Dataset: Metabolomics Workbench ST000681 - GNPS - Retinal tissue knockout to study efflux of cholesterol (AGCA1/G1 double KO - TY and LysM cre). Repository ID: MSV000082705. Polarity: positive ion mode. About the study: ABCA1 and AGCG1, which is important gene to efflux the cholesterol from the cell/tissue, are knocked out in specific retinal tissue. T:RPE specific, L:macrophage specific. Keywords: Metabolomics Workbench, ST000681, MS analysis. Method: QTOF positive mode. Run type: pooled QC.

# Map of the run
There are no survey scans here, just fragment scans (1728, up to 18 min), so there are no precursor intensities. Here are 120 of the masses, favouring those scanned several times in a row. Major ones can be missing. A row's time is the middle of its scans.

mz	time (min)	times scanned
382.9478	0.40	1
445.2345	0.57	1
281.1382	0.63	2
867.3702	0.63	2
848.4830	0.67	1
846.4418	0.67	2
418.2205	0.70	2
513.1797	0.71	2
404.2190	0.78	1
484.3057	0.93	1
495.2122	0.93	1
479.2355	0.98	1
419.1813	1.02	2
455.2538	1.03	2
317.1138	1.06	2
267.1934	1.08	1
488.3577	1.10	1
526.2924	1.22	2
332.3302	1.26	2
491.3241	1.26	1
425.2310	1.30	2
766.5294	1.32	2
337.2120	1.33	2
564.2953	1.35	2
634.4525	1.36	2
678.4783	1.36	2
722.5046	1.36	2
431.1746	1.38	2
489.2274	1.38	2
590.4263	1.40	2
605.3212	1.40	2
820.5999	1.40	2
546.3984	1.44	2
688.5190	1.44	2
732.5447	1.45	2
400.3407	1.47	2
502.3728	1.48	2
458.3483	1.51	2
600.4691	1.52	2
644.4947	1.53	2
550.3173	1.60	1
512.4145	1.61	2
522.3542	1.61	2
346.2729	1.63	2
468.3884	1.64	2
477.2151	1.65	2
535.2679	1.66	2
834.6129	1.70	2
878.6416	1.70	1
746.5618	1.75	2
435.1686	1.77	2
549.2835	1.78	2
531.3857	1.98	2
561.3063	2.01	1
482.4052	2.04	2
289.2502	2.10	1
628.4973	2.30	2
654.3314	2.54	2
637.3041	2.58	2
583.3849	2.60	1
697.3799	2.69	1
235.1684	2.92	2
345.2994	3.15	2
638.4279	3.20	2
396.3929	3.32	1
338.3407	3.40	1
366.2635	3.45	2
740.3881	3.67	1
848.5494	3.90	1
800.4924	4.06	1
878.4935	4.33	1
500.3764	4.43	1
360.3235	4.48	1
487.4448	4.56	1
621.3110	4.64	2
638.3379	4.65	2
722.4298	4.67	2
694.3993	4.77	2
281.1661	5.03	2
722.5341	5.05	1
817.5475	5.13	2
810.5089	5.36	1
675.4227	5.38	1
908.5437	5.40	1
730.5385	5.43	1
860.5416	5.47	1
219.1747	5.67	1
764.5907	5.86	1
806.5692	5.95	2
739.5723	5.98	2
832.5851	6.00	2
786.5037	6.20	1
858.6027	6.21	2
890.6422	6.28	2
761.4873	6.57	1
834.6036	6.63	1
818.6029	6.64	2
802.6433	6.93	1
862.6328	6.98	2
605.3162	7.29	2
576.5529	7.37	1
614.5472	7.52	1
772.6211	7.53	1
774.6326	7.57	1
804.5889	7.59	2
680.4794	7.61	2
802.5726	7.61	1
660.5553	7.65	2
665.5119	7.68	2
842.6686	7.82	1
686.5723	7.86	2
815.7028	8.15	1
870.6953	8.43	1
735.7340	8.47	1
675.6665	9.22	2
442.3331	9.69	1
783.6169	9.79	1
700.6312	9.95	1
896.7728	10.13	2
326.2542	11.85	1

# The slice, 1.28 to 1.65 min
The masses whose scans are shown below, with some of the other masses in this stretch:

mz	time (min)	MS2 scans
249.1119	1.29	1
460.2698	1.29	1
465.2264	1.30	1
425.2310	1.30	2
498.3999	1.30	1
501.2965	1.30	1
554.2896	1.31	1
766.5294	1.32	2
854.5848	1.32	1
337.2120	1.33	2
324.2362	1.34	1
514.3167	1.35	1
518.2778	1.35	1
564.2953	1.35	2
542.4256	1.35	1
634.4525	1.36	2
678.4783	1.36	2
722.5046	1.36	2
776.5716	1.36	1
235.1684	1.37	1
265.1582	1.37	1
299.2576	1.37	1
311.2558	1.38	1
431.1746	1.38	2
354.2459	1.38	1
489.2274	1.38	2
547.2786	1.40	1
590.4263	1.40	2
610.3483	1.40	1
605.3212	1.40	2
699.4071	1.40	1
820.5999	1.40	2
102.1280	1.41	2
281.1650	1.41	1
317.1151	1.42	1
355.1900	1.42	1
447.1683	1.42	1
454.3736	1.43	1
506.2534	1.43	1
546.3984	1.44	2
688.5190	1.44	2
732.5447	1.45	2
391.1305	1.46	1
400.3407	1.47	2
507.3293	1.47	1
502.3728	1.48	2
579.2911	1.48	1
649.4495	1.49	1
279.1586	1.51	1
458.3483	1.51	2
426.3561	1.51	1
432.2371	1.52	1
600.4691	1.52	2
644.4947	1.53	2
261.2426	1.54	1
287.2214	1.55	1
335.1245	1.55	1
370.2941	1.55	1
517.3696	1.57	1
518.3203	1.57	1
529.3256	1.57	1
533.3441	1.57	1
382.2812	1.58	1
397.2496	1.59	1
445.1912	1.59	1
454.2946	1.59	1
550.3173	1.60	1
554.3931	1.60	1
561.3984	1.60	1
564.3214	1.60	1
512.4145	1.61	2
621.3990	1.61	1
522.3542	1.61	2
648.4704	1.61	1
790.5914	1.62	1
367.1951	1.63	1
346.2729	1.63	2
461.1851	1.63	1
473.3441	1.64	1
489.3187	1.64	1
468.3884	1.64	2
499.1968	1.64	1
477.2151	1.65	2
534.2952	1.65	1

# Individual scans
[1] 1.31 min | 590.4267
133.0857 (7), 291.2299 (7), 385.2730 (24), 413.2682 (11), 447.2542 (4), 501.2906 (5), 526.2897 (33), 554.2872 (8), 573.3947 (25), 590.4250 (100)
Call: Tentative composition C31H60NO9+.

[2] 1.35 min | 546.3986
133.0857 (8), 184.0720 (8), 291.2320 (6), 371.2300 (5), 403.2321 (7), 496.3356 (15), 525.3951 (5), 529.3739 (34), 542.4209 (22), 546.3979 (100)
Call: Likely formula C29H52O8 ([M+NH4]+, ion C29H56NO8+). A better scan would help confirm this.
Peaks: m/z 546.3979 C29H56NO8+ (precursor) | m/z 529.3739 C29H53O8+ loss of NH3 | m/z 496.3356 C28H48O7+• | m/z 403.2321 C20H35O8+ | m/z 371.2300 C19H33NO6+• | m/z 291.2320 C19H31O2+
Ranked candidates for C29H52O8 [M+NH4]+: CCCCCCCCCc1ccc(OCCOCCOCCOCCOCCOCCOCCO)cc1, p=24% | CCCCCCC(C)(C)c1ccc(OCCOCCOCCOCCOCCOCCOCCO)cc1, p=10% | something else, p=66%

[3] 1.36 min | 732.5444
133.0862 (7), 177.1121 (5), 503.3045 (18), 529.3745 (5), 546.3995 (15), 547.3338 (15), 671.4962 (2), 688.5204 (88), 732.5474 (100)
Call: Tentative composition C36H78NO13+. A better scan would help confirm this.

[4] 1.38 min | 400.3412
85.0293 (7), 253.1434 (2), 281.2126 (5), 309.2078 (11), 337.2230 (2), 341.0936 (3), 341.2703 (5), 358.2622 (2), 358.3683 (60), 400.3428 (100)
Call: Ion formula C23H46NO4+; adduct and structure open.

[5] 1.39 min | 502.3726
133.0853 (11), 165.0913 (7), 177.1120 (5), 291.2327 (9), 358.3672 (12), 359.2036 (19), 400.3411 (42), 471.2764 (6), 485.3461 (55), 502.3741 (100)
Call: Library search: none. No formula scored well. Neutral losses: NH3 to 485.3461.

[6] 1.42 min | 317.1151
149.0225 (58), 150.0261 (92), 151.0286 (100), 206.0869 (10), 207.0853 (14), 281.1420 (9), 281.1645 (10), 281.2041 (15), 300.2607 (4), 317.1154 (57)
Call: Ion formula C16H22KO4+; adduct and structure open. Some main peaks are unassigned, so the spectrum may be mixed.

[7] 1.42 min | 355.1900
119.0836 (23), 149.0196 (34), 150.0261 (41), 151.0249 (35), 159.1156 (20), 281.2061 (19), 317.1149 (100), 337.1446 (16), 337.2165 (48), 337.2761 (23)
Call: Tentative composition C22H27O4+. A better scan would help confirm this. Some main peaks are unassigned, so the spectrum may be mixed.

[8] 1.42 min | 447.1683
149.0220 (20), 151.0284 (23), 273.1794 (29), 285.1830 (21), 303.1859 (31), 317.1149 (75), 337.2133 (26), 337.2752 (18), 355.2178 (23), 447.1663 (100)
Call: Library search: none. No formula scored well.

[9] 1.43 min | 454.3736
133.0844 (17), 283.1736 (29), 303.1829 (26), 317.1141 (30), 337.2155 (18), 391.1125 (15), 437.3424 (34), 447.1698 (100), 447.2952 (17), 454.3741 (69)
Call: Tentative composition C23H52NO7+. A better scan would help confirm this.

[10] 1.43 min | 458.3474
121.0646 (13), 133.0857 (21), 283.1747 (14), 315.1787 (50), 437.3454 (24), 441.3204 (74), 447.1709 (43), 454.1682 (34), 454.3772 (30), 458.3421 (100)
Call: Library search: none. No formula scored well. Neutral losses: NH3 to 441.3204.

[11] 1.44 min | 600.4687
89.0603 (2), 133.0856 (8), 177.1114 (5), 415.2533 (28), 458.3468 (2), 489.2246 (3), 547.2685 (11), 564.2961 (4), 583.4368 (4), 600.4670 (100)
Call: Likely Polidocanol, CCCCCCCCCCCCOCCOCCOCCOCCOCCOCCOCCOCCOCCO or a close isomer (C30H62O10, [M+NH4]+). Likely class: Organooxygen compounds.
Peaks: m/z 600.4670 C30H66NO10+ (precursor) | m/z 583.4368 C30H63O10+ loss of NH3 | m/z 415.2533 C18H39O10+ | m/z 177.1114 C8H17O4+ | m/z 133.0856 C6H13O3+ | m/z 89.0603 C4H9O2+

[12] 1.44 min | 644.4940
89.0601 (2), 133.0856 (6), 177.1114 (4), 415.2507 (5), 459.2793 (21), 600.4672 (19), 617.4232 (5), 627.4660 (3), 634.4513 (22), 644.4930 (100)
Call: Likely formula C32H66O11 ([M+NH4]+, ion C32H70NO11+).

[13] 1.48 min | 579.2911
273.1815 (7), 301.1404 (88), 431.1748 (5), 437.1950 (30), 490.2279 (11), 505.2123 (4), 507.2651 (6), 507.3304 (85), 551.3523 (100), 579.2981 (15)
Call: Tentative composition C32H44NaO8+. A better scan would help confirm this. Some main peaks are unassigned, so the spectrum may be mixed.

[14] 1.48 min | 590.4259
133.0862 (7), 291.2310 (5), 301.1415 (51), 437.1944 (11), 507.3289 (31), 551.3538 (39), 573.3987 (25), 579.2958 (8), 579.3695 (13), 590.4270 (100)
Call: Tentative composition C31H60NO9+. A better scan would help confirm this.

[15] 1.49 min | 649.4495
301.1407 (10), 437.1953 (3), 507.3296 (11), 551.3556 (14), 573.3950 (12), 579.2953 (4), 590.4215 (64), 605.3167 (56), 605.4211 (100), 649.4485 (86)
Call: Elutes with scan 12, and together they fit one molecule, C32H66O11, as [M+NH4]+ there and [M+Na]+ here. That would make the ion C32H66NaO11+.

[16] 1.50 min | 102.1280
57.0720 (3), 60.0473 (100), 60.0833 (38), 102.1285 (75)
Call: Tentative composition C6H16N+. Some main peaks are unassigned, so the spectrum may be mixed.

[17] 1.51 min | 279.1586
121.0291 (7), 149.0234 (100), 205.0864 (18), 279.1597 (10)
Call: Tentatively Dibutyl phthalate, CCCCOC(=O)c1ccccc1C(=O)OCCCC or a related isomer (C16H22O4, [M+H]+). Likely class: Benzene and substituted derivatives.
Peaks: m/z 279.1597 C16H23O4+ (precursor) | m/z 205.0864 C12H13O3+ loss of C4H10O | m/z 149.0234 C8H5O3+ | m/z 121.0291 C7H5O2+
Ranked candidates for C16H22O4 [M+H]+: Dibutyl phthalate, CCCCOC(=O)c1ccccc1C(=O)OCCCC, p=36% | Octyl hydrogen phthalate, CCCCCCCCOC(=O)c1ccccc1C(=O)O, p=8% | Butyl isobutyl phthalate, CCCCOC(=O)c1ccccc1C(=O)OCC(C)C, p=8% | Diisobutyl phthalate, CC(C)COC(=O)c1ccccc1C(=O)OCC(C)C, p=4% | something else, p=44%

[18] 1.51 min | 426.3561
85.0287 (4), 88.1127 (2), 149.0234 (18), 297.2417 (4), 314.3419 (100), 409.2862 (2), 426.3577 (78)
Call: Tentative composition C25H48NO4+. A better scan would help confirm this.
Peaks: m/z 426.3577 C25H48NO4+ (precursor) | m/z 314.3419 C20H44NO+ | m/z 297.2417 C18H33O3+ | m/z 85.0287 C4H5O2+

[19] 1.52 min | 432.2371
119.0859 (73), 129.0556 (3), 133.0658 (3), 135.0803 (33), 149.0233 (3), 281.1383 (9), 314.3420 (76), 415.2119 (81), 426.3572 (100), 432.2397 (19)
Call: Tentative composition C24H34NO6+. May be an in-source fragment.
Peaks: m/z 432.2397 C24H34NO6+ (precursor) | m/z 415.2119 C24H31O6+ loss of NH3 | m/z 281.1383 C15H21O5+ | m/z 135.0803 C9H11O+ | m/z 119.0859 C9H11+

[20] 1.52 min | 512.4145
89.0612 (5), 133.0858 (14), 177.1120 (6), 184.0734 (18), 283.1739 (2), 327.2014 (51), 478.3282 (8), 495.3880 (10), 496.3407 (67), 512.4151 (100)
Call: Likely formula C26H54O8 ([M+NH4]+, ion C26H58NO8+).
Peaks: m/z 512.4151 C26H58NO8+ (precursor) | m/z 495.3880 C26H55O8+ loss of NH3 | m/z 327.2014 C14H31O8+ | m/z 177.1120 C8H17O4+ | m/z 133.0858 C6H13O3+
Ranked candidates for C26H54O8 [M+NH4]+: Dodecylheptaglycol, CCCCCCCCCCCCOCCOCCOCCOCCOCCOCCOCCO, p=24% | CCCCCCCCCCC(C)OCCOCCOCCOCCOCCOCCOCCO (in silico), p=4% | CCCCCCCC(CCCC)OCCOCCOCCOCCOCCOCCOCCO, p=4% | something else, p=68%

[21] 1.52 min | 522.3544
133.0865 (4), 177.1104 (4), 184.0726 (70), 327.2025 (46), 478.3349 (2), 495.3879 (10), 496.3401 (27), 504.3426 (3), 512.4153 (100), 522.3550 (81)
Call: Ion formula C26H53NO7P+; adduct and structure open.

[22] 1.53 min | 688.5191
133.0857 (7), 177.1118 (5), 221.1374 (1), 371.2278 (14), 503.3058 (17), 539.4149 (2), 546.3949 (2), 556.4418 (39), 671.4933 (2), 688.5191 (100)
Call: Tentative composition C34H74NO12+.
Peaks: m/z 688.5191 C34H74NO12+ (precursor) | m/z 671.4933 C34H71O12+ loss of NH3 | m/z 539.4149 C28H59O9+ | m/z 503.3058 C22H47O12+ | m/z 371.2278 C16H35O9+ | m/z 177.1118 C8H17O4+ | m/z 133.0857 C6H13O3+
Ranked candidates for C34H70O12 [M+NH4]+: CCCCCCCCCCCCOCCOCCOCCOCCOCCOCCOCCOCCOCCOCCOCCO, p=10% | something else, p=90%

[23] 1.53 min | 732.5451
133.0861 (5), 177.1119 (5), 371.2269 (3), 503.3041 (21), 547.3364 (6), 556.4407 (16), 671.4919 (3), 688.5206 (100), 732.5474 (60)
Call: Tentative composition C36H78NO13+. A better scan would help confirm this.

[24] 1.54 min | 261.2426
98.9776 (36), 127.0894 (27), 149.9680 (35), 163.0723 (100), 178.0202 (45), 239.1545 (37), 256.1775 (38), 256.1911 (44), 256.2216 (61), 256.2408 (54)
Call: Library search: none. No formula scored well.

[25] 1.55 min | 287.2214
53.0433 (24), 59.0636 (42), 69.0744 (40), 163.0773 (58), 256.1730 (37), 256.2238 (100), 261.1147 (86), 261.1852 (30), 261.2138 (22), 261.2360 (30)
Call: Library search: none. No formula scored well.

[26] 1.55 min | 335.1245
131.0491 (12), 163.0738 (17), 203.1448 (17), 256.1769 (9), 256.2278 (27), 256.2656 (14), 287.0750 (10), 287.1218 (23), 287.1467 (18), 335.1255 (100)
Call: Tentative composition C19H20NaO4+. Another ion of the same compound would help confirm this.

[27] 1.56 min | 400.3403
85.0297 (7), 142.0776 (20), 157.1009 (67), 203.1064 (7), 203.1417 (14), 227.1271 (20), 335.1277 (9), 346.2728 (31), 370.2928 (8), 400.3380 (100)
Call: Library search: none. No formula scored well. Low-mass fragments fit 157.1009 C12H13+.

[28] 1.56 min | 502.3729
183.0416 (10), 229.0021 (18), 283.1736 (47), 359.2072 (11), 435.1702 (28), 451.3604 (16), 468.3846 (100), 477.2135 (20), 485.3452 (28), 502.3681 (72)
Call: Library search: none. No formula scored well. Neutral losses: NH3 to 485.3452, H2S to 468.3846.

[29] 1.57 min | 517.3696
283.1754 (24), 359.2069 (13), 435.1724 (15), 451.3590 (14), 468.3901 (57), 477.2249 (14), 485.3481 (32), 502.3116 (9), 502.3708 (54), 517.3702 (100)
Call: Elutes with scan 20, and together they fit one molecule, C26H54O8, as [M+NH4]+ there and [M+Na]+ here. The ion is then C26H54NaO8+.

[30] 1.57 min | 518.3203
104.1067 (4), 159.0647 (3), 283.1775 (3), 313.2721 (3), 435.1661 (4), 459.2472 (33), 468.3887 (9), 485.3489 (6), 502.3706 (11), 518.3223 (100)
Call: Tentatively the lipid LPC 16:0 (C24H50NO7P, [M+Na]+).
Peaks: m/z 518.3223 C24H50NNaO7P+ (precursor) | m/z 459.2472 C21H41NaO7P+ loss of C3H9N | m/z 313.2721 C19H37O3+ | m/z 159.0647 C7H11O4+ | m/z 104.1067 C5H14NO+

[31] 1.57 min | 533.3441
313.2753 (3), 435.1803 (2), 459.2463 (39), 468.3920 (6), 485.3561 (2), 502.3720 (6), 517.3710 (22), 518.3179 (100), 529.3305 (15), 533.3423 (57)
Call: Elutes with scan 20, and the two masses fit one molecule, C26H54O8, as [M+NH4]+ there and [M+K]+ here. So this ion is probably C26H54KO8+.

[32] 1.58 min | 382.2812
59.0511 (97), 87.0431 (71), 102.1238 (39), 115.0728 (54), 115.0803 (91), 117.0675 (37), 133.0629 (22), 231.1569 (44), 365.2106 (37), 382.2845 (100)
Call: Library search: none. No formula scored well. Low-mass fragments fit 87.0431 C4H7O2+.

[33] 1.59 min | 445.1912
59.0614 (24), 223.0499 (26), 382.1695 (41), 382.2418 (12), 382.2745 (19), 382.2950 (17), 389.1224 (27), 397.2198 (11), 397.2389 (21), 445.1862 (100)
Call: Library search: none. No formula scored well. Low-mass fragments fit 59.0614 C2H7N2+.

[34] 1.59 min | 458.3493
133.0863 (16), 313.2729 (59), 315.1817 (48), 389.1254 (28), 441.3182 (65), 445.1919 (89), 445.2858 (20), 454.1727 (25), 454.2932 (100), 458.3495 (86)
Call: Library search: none. No formula scored well. Low-mass fragments fit 133.0863 C6H13O3+. Often a marker: 133.0863 (polyethylene glycol unit); isomers are possible.

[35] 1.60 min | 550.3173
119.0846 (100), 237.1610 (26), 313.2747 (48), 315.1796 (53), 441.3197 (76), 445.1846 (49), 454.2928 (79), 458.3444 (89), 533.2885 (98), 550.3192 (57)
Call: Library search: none. Tentative formulas, best first: C28H49NNaO6S+ 0.16. Neutral losses: NH3 to 533.2885. Low-mass fragments fit 119.0846 C9H11+.

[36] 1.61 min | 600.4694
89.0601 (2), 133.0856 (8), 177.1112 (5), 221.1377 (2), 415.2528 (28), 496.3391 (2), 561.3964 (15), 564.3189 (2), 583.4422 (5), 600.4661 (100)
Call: Likely Polidocanol, CCCCCCCCCCCCOCCOCCOCCOCCOCCOCCOCCOCCOCCO or a close isomer (C30H62O10, [M+NH4]+). Likely class: Organooxygen compounds.
Peaks: m/z 600.4661 C30H66NO10+ (precursor) | m/z 583.4422 C30H63O10+ loss of NH3 | m/z 415.2528 C18H39O10+ | m/z 221.1377 C10H21O5+ | m/z 177.1112 C8H17O4+ | m/z 133.0856 C6H13O3+ | m/z 89.0601 C4H9O2+

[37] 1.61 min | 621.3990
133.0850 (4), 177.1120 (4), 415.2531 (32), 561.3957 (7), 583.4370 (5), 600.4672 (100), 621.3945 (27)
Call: Ion formula C30H62KO10+; adduct and structure open. Another ion of the same compound would help confirm this. Some main peaks are unassigned, so the spectrum may be mixed.

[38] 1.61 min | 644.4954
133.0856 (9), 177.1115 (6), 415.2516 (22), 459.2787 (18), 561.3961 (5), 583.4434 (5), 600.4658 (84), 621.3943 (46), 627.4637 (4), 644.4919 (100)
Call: Likely formula C32H66O11 ([M+NH4]+, ion C32H70NO11+).

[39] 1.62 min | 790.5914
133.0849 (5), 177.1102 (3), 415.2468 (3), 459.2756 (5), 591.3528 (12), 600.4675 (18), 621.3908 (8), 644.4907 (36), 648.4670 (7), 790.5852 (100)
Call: Tentative composition C39H84NO14+. This spectrum alone may not be enough to confirm it.

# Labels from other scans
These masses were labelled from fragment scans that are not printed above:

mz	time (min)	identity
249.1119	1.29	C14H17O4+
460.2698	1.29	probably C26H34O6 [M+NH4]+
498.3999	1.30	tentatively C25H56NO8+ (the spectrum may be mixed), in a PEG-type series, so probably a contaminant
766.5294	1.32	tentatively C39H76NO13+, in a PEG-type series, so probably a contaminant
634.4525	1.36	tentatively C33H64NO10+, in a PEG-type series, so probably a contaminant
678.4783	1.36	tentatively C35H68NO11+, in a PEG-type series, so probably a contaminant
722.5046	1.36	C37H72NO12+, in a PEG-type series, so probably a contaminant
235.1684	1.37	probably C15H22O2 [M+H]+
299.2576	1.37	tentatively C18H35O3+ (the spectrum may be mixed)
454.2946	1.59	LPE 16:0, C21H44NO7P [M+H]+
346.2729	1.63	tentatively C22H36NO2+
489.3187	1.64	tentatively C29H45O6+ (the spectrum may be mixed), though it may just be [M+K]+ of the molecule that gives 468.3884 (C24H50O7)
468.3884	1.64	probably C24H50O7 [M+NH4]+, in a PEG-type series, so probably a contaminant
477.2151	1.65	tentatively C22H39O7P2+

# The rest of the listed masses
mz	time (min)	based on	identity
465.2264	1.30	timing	probably [M+Na]+ of the molecule that gives 460.2698 (C26H34O6)
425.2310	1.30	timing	probably [M+H-H2O]+ of the molecule that gives 460.2698 (C26H34O6)
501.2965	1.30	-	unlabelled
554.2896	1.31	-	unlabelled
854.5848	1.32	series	likely an ethoxylated polymer, one of a series with steps of C2H4O
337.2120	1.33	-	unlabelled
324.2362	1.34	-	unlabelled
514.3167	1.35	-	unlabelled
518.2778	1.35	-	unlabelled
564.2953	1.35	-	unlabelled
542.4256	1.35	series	likely an ethoxylated polymer, one of a series with steps of C2H4O
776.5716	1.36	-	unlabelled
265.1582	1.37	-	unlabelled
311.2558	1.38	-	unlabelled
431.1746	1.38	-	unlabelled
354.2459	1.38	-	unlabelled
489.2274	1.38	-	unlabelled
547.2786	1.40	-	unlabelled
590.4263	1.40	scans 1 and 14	tentatively C31H60NO9+, in a PEG-type series, so probably a contaminant
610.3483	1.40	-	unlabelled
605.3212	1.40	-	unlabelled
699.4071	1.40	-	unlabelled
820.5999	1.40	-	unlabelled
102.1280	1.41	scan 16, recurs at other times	tentatively C6H16N+ (the spectrum may be mixed) (perhaps background, or a peak's tail)
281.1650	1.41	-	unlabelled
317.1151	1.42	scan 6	probably C16H22KO4+ (the spectrum may be mixed)
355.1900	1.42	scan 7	tentatively C22H27O4+ (the spectrum may be mixed)
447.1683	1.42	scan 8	unlabelled
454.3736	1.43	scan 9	tentatively C23H52NO7+, in a PEG-type series, so probably a contaminant
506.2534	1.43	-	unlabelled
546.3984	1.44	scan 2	probably C29H52O8 [M+NH4]+, in a PEG-type series, so probably a contaminant
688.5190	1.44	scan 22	tentatively C34H74NO12+
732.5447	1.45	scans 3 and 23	tentatively C36H78NO13+
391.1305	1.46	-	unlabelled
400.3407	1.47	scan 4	probably C23H46NO4+
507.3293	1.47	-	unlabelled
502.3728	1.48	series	likely an ethoxylated polymer, one of a series with steps of C2H4O
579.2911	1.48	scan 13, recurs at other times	tentatively C32H44NaO8+ (the spectrum may be mixed) (perhaps background, or a peak's tail)
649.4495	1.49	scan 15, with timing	probably [M+Na]+ of the molecule that gives 644.4947 (C32H66O11)
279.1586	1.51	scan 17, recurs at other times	tentatively Dibutyl phthalate or an isomer, C16H22O4 [M+H]+, usually a lab contaminant (perhaps background, or a peak's tail)
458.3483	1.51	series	likely an ethoxylated polymer, one of a series with steps of C2H4O
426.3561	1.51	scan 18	tentatively C25H48NO4+
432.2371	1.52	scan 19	tentatively C24H34NO6+
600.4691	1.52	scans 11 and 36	likely Polidocanol or an isomer, C30H62O10 [M+NH4]+, usually a lab contaminant
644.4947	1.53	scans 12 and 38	probably C32H66O11 [M+NH4]+
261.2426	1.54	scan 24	unlabelled
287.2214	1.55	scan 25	unlabelled
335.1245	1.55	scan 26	tentatively C19H20NaO4+
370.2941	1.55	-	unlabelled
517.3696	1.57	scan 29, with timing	probably [M+Na]+ of the molecule that gives 512.4145 (C26H54O8), in a PEG-type series, so probably a contaminant
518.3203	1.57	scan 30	tentatively LPC 16:0, C24H50NO7P [M+Na]+
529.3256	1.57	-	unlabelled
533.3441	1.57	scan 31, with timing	probably [M+K]+ of the molecule that gives 512.4145 (C26H54O8), in a PEG-type series, so probably a contaminant
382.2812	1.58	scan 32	unlabelled
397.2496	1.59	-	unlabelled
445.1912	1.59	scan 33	unlabelled
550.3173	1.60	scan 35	unlabelled
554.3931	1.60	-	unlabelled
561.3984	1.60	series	likely an ethoxylated polymer, one of a series with steps of C2H4O
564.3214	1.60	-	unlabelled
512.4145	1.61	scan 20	probably C26H54O8 [M+NH4]+, in a PEG-type series, so probably a contaminant
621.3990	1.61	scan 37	probably C30H62KO10+ (the spectrum may be mixed)
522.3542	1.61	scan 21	probably C26H53NO7P+
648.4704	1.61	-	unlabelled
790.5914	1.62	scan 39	tentatively C39H84NO14+
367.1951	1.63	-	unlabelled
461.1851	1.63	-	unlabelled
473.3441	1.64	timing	probably [M+Na]+ of the molecule that gives 468.3884 (C24H50O7), in a PEG-type series, so probably a contaminant
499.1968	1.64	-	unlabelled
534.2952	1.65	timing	probably [M+K]+ of the molecule that gives 518.3203 (tentatively LPC 16:0)

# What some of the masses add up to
- At 1.29 min, 3 masses probably come from one molecule, C26H34O6: 460.2698 [M+NH4]+, 465.2264 [M+Na]+ and 425.2310 [M+H-H2O]+.
- At 1.53 min, 2 masses probably come from one molecule, C32H66O11: 644.4947 [M+NH4]+ and 649.4495 [M+Na]+.
- At 1.57 min, 2 masses probably come from one molecule, tentatively LPC 16:0 (C24H50NO7P): 518.3203 [M+Na]+ and 534.2952 [M+K]+.
- At 1.61 min, 3 masses probably come from one molecule, C26H54O8, in a PEG-type series, so probably a contaminant: 512.4145 [M+NH4]+, 517.3696 [M+Na]+ and 533.3441 [M+K]+.
- At 1.64 min, 2 masses probably come from one molecule, C24H50O7, in a PEG-type series, so probably a contaminant: 468.3884 [M+NH4]+ and 473.3441 [M+Na]+.